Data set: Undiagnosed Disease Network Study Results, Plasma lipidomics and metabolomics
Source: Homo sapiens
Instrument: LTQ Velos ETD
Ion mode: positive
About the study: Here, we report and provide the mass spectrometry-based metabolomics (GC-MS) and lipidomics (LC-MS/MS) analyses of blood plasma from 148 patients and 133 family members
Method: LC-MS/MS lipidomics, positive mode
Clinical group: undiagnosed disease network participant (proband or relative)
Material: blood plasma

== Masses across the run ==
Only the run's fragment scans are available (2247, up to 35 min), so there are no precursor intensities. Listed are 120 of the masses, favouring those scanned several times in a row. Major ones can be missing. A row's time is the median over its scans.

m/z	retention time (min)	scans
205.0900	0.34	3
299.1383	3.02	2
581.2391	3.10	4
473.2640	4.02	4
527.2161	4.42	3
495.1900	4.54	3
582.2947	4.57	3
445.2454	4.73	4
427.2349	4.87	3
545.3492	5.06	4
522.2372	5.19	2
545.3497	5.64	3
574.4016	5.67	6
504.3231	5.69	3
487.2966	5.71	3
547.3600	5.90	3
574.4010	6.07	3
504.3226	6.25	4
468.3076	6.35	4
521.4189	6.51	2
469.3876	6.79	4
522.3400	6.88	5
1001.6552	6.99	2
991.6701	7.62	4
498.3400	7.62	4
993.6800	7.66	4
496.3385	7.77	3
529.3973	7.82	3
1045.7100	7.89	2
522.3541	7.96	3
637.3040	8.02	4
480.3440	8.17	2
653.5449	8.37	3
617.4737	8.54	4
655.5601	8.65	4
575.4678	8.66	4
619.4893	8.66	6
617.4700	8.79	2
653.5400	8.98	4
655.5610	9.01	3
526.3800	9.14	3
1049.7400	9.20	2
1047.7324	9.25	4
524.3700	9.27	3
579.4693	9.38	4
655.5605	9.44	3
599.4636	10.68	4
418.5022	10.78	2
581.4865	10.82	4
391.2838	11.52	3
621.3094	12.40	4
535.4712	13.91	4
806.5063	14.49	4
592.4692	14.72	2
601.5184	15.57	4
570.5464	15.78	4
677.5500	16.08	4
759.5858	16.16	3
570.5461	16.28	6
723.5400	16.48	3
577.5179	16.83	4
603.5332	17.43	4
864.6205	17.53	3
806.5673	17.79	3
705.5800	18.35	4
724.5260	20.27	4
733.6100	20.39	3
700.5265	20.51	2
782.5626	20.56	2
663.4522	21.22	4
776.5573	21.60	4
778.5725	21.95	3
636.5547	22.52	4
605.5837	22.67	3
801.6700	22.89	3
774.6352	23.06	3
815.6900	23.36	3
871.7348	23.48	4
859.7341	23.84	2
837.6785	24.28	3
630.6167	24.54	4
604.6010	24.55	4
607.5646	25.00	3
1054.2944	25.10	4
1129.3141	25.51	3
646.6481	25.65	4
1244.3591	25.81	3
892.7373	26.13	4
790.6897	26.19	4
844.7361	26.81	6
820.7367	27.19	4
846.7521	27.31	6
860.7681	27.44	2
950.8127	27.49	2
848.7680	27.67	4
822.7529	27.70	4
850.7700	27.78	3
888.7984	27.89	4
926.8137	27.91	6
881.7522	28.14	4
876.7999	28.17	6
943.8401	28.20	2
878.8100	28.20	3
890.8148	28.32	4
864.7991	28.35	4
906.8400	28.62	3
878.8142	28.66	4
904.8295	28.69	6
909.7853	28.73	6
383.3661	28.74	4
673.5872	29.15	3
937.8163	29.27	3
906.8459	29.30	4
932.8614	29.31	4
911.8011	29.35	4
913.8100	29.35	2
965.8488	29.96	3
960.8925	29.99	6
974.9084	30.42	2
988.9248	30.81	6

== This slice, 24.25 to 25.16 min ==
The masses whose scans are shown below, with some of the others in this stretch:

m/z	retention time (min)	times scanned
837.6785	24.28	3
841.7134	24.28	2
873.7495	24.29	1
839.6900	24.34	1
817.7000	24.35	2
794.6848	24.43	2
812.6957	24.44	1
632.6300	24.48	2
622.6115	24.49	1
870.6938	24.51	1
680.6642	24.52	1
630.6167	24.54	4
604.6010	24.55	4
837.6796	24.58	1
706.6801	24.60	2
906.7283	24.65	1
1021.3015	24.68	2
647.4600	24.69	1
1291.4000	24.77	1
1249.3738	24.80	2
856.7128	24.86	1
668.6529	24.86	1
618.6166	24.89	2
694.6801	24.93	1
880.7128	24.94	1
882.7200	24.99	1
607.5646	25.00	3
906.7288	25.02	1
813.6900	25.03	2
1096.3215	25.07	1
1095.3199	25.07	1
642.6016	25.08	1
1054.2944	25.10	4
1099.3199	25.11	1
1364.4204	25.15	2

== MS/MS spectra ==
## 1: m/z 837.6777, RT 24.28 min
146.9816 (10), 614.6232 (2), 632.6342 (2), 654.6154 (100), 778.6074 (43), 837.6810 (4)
Probably SM 42:1;O2, C47H95N2O6P, as [M+Na]+.
Fragment ions: 146.9816 = C2H5NaO4P+; 778.6074 = C44H86NNaO6P+ loss of C3H9N; 837.6810 = C47H95N2NaO6P+ (precursor)

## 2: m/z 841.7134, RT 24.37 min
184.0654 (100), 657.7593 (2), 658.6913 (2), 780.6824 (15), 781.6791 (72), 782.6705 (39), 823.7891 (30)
Ion formula probably C49H98N2O6P+. A better scan would help confirm this.

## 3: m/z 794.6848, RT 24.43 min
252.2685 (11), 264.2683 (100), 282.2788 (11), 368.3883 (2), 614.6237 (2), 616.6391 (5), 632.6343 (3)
C48H92NO7+; most likely C48H93NO8 as [M+H-H2O]+. No structure assigned. Likely class: Sphingolipids.
Fragment ions: 252.2685 = C17H34N+; 264.2683 = C18H34N+; 282.2788 = C18H36NO+; 616.6391 = C42H82NO+

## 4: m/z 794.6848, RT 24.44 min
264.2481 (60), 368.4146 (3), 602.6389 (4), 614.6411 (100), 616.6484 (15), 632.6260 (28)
Composition C48H92NO7+; not identified further. A better scan would help confirm this.

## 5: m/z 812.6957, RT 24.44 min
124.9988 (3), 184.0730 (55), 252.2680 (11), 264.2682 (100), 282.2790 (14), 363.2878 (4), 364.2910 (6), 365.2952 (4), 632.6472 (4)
[M+H]+ of HexCer 18:1;O2/24:0, C48H93NO8 (rule-based lipid annotation). Double-bond positions are not determined.
Fragment ions: 252.2680 = C17H34N+; 264.2682 = C18H34N+; 282.2790 = C18H36NO+; 363.2878 = C23H39O3+

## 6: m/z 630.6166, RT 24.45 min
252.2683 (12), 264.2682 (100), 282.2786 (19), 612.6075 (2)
Tentatively the lipid Cer 42:2;O2 (C42H81NO3, [M+H-H2O]+).
Fragment ions: 252.2683 = C17H34N+; 264.2682 = C18H34N+; 282.2786 = C18H36NO+

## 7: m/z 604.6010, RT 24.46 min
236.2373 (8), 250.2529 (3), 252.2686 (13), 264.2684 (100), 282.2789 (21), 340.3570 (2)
Level 3: Cer 18:1;O2/22:0 | C40H79NO3 | [M+H-H2O]+.
Fragment ions: 236.2373 = C16H30N+; 252.2686 = C17H34N+; 264.2684 = C18H34N+; 282.2789 = C18H36NO+

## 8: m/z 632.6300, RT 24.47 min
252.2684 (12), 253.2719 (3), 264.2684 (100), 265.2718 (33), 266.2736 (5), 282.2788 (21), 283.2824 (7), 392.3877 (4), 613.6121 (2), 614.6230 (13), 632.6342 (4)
Composition C42H82NO2+; not identified further. Likely class: Sphingolipids.
Fragment ions: 252.2684 = C17H34N+; 264.2684 = C18H34N+; 282.2788 = C18H36NO+; 614.6230 = C42H80NO+ loss of H2O; 632.6342 = C42H82NO2+ (precursor)

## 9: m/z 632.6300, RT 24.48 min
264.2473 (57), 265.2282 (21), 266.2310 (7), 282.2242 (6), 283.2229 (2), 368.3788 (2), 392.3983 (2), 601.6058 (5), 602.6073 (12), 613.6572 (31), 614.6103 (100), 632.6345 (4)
Composition C42H82NO2+; not identified further. A better scan would help confirm this.

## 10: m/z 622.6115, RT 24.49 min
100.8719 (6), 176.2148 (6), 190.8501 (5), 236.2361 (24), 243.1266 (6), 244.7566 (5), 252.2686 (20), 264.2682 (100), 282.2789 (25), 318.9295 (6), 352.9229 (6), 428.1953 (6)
The fragments point to ceramide: Cer 18:1;O2/22:0, C40H79NO3, [M+H]+.
Fragment ions: 236.2361 = C16H30N+; 252.2686 = C17H34N+; 264.2682 = C18H34N+; 282.2789 = C18H36NO+

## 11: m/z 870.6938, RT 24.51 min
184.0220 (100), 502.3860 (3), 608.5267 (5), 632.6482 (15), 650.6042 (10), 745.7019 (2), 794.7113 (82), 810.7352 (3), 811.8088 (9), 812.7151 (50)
Ion formula probably C50H97NO8P+. A better scan would help confirm this.

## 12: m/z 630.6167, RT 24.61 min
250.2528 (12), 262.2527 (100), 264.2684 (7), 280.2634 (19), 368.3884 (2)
Composition C42H80NO2+; not identified further. Likely class: Fatty Acyls.
Fragment ions: 250.2528 = C17H32N+; 262.2527 = C18H32N+; 264.2684 = C18H34N+; 280.2634 = C18H34NO+

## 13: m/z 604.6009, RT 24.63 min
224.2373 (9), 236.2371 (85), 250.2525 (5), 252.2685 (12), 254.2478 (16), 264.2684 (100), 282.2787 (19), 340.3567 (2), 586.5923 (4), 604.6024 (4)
Level 3: Cer 40:1;O2 | C40H79NO3 | [M+H-H2O]+. Sum composition; the individual chains are not resolved.
Fragment ions: 224.2373 = C15H30N+; 236.2371 = C16H30N+; 250.2525 = C17H32N+; 252.2685 = C17H34N+; 254.2478 = C16H32NO+; 264.2684 = C18H34N+; 282.2787 = C18H36NO+; 586.5923 = C40H76NO+ loss of H2O; 604.6024 = C40H78NO2+ (precursor)

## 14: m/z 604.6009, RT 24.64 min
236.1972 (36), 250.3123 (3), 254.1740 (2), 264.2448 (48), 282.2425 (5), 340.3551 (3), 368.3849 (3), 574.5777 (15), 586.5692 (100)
C40H78NO2+; most likely C40H79NO3 as [M+H-H2O]+. No structure assigned. Likely class: Sphingolipids. A better scan would help confirm this.
Fragment ions: 282.2425 = C17H32NO2+; 586.5692 = C40H74O2+•

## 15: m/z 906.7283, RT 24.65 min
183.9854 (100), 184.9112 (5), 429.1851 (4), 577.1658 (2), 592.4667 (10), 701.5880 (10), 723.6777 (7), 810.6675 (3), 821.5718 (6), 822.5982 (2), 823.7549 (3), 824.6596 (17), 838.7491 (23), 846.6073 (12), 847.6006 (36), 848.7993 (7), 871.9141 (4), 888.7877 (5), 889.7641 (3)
Ion formula probably C54H101NO7P+. A better scan would help confirm this.

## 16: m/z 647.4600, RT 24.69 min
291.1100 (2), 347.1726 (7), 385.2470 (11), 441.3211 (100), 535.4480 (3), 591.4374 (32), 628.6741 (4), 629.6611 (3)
Ion formula probably C42H64O3P+. A better scan would help confirm this.

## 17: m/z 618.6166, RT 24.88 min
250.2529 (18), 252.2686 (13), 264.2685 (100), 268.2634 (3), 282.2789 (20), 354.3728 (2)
ceramide; Cer 18:1;O2/23:0; C41H81NO3; [M+H-H2O]+.
Fragment ions: 250.2529 = C17H32N+; 252.2686 = C17H34N+; 264.2685 = C18H34N+; 282.2789 = C18H36NO+

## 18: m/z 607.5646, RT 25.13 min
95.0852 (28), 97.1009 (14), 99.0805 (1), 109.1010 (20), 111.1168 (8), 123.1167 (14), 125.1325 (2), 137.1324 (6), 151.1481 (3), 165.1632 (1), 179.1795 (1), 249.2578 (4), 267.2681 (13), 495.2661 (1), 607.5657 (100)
Composition C39H75O4+; not identified further. Likely class: Glycerolipids.
Fragment ions: 95.0852 = C7H11+; 97.1009 = C7H13+; 109.1010 = C8H13+; 111.1168 = C8H15+; 123.1167 = C9H15+; 125.1325 = C9H17+; 137.1324 = C10H17+; 151.1481 = C11H19+; 165.1632 = C12H21+; 249.2578 = C18H33+; 267.2681 = C18H35O+; 607.5657 = C39H75O4+ (precursor)

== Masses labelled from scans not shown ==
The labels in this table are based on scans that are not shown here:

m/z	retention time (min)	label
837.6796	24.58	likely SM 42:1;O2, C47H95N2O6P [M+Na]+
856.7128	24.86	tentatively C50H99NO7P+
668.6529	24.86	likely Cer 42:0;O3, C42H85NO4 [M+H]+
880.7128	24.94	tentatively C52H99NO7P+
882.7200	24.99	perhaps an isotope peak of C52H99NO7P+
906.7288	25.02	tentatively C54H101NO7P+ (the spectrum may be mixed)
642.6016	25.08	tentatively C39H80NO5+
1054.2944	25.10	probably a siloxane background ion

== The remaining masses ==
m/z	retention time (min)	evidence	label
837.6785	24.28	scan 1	likely SM 42:1;O2, C47H95N2O6P [M+Na]+
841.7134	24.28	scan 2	tentatively C49H98N2O6P+
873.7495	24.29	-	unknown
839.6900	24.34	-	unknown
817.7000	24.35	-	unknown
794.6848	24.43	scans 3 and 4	probably C48H93NO8 [M+H-H2O]+
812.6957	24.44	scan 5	HexCer 18:1;O2/24:0, C48H93NO8 [M+H]+
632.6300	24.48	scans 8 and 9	C42H82NO2+
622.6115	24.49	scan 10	Cer 18:1;O2/22:0, C40H79NO3 [M+H]+
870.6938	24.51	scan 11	tentatively C50H97NO8P+
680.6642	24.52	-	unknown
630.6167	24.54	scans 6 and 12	tentatively Cer 42:2;O2, C42H81NO3 [M+H-H2O]+
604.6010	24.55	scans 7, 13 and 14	Cer 18:1;O2/22:0, C40H79NO3 [M+H-H2O]+
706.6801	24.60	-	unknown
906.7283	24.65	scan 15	tentatively C54H101NO7P+
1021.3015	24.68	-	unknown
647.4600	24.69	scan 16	tentatively C42H64O3P+
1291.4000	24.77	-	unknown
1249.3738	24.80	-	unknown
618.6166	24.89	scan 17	Cer 18:1;O2/23:0, C41H81NO3 [M+H-H2O]+
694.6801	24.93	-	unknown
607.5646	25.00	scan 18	C39H75O4+
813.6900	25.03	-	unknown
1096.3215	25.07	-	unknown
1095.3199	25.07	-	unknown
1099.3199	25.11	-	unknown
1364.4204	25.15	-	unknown